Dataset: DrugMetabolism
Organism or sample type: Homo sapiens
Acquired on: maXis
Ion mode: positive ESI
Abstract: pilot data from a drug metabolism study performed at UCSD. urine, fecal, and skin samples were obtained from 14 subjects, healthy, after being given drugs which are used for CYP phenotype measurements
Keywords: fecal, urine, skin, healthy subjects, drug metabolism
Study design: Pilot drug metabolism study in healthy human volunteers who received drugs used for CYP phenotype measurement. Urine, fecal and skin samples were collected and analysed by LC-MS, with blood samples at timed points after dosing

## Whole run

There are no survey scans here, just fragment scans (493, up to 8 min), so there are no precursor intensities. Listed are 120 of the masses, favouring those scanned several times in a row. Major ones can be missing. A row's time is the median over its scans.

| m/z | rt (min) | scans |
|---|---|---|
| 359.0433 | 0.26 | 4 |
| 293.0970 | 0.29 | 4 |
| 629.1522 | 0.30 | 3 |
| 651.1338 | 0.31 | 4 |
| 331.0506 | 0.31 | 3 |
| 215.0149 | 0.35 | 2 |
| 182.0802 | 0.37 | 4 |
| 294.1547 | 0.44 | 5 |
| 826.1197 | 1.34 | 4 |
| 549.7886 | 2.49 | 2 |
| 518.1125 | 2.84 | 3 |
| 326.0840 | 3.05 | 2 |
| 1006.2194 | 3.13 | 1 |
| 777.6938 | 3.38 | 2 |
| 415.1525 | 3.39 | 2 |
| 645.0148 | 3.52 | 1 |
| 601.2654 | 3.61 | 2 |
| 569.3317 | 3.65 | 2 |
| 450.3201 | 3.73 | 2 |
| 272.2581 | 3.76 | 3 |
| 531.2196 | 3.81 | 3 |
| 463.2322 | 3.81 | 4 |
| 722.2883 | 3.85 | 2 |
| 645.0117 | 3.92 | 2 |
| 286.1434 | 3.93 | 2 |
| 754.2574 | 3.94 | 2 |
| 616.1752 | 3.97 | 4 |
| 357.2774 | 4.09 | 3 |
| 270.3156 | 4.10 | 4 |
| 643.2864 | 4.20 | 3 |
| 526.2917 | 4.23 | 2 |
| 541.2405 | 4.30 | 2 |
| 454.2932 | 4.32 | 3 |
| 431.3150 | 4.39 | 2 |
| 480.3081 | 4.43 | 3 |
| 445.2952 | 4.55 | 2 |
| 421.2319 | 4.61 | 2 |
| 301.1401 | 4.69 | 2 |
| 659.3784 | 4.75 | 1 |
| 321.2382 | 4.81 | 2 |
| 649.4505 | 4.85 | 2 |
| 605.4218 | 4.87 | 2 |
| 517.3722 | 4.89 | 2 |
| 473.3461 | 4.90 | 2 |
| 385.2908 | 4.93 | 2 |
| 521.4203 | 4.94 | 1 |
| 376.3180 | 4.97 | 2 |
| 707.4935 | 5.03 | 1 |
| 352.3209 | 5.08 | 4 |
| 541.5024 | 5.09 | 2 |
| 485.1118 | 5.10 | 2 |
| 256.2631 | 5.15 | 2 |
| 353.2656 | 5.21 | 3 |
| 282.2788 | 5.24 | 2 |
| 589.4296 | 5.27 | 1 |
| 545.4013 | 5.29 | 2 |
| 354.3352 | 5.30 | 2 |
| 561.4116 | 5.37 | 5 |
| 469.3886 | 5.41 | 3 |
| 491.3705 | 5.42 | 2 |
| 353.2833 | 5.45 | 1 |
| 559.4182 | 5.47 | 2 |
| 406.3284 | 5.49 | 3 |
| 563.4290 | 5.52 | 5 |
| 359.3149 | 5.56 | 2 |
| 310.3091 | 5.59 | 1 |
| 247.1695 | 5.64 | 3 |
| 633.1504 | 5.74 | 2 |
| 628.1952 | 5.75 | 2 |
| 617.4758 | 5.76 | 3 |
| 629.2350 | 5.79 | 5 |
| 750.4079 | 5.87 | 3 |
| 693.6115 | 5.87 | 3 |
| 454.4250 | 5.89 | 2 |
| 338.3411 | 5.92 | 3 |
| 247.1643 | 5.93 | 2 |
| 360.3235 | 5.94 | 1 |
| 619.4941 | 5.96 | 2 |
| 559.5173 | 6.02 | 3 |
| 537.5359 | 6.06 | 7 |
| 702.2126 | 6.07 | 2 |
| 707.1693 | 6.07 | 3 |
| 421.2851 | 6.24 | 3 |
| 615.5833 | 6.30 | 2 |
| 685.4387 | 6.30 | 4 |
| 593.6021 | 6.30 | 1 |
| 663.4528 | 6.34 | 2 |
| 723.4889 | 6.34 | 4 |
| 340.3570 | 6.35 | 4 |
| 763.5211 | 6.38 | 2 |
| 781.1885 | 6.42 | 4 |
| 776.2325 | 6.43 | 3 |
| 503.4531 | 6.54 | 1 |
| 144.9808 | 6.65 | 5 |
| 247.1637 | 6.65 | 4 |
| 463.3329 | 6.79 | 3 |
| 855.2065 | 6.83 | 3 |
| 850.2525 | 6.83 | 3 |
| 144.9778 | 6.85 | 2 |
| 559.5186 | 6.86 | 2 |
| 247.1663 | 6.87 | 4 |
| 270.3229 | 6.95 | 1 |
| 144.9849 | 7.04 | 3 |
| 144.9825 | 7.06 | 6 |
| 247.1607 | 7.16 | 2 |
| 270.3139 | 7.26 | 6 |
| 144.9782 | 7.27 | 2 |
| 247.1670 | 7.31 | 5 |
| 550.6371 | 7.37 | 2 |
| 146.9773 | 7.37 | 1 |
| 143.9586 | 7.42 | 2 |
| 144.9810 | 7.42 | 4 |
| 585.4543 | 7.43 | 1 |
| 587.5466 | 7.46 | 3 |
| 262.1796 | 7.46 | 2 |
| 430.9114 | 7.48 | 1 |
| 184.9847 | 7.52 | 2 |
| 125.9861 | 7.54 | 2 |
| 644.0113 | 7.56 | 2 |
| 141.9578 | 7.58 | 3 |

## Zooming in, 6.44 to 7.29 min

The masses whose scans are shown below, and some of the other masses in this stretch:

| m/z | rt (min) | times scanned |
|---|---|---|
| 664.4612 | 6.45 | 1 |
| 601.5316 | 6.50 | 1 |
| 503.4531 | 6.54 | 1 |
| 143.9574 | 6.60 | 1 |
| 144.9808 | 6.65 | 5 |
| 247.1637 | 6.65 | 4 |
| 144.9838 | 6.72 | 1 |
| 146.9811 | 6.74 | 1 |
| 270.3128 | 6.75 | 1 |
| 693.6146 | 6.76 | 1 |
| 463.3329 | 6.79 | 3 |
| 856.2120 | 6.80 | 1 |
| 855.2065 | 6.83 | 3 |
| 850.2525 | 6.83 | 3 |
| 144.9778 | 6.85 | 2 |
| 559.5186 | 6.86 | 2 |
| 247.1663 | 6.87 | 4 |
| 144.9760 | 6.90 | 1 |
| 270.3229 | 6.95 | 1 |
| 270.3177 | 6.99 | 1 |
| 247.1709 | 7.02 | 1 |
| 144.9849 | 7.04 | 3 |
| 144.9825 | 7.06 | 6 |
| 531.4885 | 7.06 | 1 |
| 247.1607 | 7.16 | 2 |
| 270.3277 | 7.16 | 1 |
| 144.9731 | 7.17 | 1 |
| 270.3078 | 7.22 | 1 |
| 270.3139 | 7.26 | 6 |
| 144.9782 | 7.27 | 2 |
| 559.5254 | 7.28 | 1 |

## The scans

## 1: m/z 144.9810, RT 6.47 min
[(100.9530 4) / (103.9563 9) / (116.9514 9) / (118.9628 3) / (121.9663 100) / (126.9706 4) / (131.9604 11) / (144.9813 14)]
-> Likely inorganic or metal-containing ion. A better scan would help confirm this. (p = 0.76)

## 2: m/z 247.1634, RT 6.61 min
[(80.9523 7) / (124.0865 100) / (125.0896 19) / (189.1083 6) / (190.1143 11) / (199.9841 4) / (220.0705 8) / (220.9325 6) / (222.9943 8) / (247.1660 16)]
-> Ion formula probably C12H19N6+. A better scan would help confirm this. (p = 0.84).
Annotated peaks:
  124.0865 C6H10N3+
  247.1660 C12H19N6+ (precursor)

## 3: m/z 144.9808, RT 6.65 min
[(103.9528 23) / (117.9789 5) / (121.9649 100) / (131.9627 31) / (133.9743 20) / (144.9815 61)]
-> Likely inorganic or metal-containing ion. (p = 0.80)

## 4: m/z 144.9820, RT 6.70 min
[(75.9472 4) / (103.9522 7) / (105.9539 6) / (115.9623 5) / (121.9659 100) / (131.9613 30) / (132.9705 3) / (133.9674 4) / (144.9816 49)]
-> Likely inorganic or metal-containing ion. (p = 0.80)

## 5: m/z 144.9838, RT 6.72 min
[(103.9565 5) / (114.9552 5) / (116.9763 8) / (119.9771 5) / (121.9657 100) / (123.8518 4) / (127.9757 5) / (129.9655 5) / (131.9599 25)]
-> Ion formula probably C5H2N2NaS+. A better scan would help confirm this. Much of the strong signal is not assigned to this ion.

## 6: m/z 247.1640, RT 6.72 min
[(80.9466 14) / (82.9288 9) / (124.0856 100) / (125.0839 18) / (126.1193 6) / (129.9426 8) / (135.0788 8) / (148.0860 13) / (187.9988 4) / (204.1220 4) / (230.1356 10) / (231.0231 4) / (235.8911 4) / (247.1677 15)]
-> Ion formula probably C12H19N6+. A better scan would help confirm this. (p = 0.89).
Annotated peaks:
  124.0856 C6H10N3+
  148.0860 C8H10N3+ (C4H9N3 lost)
  204.1220 C10H14N5+ (C2H5N lost)
  247.1677 C12H19N6+ (precursor)

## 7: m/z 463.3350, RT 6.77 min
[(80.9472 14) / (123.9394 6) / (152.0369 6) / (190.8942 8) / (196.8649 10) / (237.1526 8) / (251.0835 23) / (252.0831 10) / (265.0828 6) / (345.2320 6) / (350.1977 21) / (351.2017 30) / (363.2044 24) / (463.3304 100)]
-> Ion formula probably C30H43N2O2+. A better scan would help confirm this.

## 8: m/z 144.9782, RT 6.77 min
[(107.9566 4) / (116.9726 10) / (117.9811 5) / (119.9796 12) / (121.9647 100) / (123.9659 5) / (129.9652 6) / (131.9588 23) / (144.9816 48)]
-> Likely inorganic or metal-containing ion. (p = 0.80)

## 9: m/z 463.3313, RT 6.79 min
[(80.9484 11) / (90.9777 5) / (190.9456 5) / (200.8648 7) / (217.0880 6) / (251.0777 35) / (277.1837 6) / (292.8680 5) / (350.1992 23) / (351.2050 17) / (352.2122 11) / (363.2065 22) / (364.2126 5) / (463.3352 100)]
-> Ion formula probably C30H43N2O2+. (p = 0.58).
Ranked candidates for C30H42N2O2 [M+H]+:
  1,4-bis(octylamino)anthracene-9,10-dione, CCCCCCCCNc1ccc(NCCCCCCCC)c2c1C(=O)c1ccccc1C2=O, p=0.14
  1-(2-ethylhexylamino)-4-(octylamino)anthracene-9,10-dione, CCCCCCCCNc1ccc(NCC(CC)CCCC)c2c1C(=O)c1ccccc1C2=O, p=0.09
  1,4-bis(2-ethylhexylamino)anthracene-9,10-dione, CCCCC(CC)CNc1ccc(NCC(CC)CCCC)c2c1C(=O)c1ccccc1C2=O, p=0.06
  other, p=0.71
Annotated peaks:
  251.0777 C15H11N2O2+
  351.2050 C22H27N2O2+
  363.2065 C23H27N2O2+
  463.3352 C30H43N2O2+ (precursor)

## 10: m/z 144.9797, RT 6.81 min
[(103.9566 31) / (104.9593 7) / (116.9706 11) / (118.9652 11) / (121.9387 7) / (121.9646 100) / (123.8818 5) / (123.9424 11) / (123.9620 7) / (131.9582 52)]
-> Likely inorganic or metal-containing ion. (p = 0.80)

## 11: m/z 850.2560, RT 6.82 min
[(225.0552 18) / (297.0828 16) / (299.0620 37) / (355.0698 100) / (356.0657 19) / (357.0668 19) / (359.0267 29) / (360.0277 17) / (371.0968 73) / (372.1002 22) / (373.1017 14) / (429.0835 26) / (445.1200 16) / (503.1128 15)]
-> Likely siloxane background ion. A better scan would help confirm this. (p = 0.92)

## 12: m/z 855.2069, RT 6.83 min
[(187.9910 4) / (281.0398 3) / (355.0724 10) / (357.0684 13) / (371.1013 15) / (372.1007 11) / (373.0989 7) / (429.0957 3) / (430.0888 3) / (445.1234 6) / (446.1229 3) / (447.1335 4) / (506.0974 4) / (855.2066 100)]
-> Likely siloxane background ion. A better scan would help confirm this. (p = 0.93)

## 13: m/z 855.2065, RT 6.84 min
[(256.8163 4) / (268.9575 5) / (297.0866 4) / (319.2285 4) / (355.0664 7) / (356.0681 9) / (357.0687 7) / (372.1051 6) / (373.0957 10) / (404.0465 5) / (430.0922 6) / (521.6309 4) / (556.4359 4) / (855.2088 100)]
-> Ion formula probably C42H40NaO18+. A better scan would help confirm this. (p = 0.74).
Annotated peaks:
  355.0664 C15H15O10+
  855.2088 C42H40NaO18+ (precursor)

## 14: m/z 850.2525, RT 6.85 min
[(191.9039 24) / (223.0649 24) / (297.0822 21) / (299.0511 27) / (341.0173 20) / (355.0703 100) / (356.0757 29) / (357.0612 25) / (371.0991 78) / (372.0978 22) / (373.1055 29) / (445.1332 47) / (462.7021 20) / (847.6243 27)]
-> Likely siloxane background ion. A better scan would help confirm this. (p = 0.93)

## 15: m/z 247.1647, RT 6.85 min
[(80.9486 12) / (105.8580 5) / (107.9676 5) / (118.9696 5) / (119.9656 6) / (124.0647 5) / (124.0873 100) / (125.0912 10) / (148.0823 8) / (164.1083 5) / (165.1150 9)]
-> Ion formula probably C12H19N6+. A better scan would help confirm this. (p = 0.90).
Annotated peaks:
  124.0873 C6H10N3+

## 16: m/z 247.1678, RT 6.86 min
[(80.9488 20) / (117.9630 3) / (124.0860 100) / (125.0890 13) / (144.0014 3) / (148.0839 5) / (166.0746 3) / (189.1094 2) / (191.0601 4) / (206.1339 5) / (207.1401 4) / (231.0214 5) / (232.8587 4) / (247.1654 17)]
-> Ion formula probably C12H19N6+. A better scan would help confirm this. (p = 0.90).
Annotated peaks:
  124.0860 C6H10N3+
  247.1654 C12H19N6+ (precursor)

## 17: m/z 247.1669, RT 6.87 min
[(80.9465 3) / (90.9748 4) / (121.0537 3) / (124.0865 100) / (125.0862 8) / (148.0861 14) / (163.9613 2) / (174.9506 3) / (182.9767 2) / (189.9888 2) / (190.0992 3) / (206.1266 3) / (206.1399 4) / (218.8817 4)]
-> Ion formula probably C12H19N6+. A better scan would help confirm this. (p = 0.90).
Annotated peaks:
  124.0865 C6H10N3+
  148.0861 C8H10N3+ (C4H9N3 lost)

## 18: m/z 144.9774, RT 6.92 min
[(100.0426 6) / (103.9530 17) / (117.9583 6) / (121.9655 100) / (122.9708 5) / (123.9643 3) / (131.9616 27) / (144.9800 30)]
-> Likely inorganic or metal-containing ion. A better scan would help confirm this. (p = 0.78)

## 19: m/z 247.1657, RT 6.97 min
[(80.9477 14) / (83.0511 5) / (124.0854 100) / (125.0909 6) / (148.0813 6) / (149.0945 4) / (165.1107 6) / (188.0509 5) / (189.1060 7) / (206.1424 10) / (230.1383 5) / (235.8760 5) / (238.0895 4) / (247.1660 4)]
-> The ion is C12H19N6+. A better scan would help confirm this. (p = 0.97).
Annotated peaks:
  124.0854 C6H10N3+
  230.1383 C12H16N5+ (NH3 lost)
  247.1660 C12H19N6+ (precursor)

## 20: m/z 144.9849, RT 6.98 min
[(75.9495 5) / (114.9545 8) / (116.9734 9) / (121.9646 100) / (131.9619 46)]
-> Likely inorganic or metal-containing ion. A better scan would help confirm this. (p = 0.75)

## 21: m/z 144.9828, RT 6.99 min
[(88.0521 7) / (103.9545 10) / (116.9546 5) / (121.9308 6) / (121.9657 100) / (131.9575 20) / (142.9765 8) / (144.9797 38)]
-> Ion formula probably C5H2N2NaS+. A better scan would help confirm this. Much of the strong signal is not assigned to this ion.

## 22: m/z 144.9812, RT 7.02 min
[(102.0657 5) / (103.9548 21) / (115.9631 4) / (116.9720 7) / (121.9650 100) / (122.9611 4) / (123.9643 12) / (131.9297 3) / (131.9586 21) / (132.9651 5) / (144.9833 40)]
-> Likely inorganic or metal-containing ion. (p = 0.80)

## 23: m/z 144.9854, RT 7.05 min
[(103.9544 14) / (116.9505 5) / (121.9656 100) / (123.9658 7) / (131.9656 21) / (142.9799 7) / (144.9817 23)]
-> Likely inorganic or metal-containing ion. A better scan would help confirm this. (p = 0.77)

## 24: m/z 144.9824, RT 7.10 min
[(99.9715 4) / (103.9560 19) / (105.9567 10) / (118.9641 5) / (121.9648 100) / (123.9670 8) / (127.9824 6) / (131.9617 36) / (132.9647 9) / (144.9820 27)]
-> Likely inorganic or metal-containing ion. (p = 0.80)

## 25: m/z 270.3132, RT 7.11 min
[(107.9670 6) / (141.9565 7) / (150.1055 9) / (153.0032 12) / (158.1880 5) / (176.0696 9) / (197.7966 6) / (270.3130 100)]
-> Ion formula probably C18H40N+. A better scan would help confirm this.

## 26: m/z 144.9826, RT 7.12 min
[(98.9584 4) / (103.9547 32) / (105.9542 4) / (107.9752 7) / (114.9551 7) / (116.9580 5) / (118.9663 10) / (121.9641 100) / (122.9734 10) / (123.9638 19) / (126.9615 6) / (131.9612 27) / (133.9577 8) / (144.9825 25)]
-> Likely inorganic or metal-containing ion. (p = 0.80)

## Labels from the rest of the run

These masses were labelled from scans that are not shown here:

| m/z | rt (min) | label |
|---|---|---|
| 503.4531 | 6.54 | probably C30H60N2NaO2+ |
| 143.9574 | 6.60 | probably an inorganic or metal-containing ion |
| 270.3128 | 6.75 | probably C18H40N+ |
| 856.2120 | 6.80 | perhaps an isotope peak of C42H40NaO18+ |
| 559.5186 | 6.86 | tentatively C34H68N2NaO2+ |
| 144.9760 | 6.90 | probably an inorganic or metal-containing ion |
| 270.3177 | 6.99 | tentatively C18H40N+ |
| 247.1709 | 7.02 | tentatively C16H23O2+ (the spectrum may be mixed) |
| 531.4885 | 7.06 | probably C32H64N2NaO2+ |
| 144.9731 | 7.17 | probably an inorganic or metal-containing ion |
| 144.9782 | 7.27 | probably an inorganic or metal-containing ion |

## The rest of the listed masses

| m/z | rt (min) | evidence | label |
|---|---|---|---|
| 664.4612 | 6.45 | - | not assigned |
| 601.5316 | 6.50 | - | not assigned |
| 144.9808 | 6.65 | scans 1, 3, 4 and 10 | probably an inorganic or metal-containing ion |
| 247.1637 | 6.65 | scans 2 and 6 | tentatively C12H19N6+ |
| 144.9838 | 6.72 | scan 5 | tentatively C5H2N2NaS+ (the spectrum may be mixed) |
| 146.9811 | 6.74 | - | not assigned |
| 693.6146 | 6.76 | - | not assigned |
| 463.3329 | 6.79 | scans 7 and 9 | tentatively C30H43N2O2+ |
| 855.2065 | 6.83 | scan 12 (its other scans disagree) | probably a siloxane background ion |
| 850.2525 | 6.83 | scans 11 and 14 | probably a siloxane background ion |
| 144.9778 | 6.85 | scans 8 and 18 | probably an inorganic or metal-containing ion |
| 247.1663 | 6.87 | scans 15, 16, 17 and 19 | tentatively C12H19N6+ |
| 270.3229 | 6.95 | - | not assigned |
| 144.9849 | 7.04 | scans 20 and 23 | probably an inorganic or metal-containing ion |
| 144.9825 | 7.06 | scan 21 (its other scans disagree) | tentatively C5H2N2NaS+ (the spectrum may be mixed) |
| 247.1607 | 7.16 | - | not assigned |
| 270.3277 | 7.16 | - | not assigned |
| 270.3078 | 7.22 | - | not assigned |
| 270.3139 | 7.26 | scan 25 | tentatively C18H40N+ |
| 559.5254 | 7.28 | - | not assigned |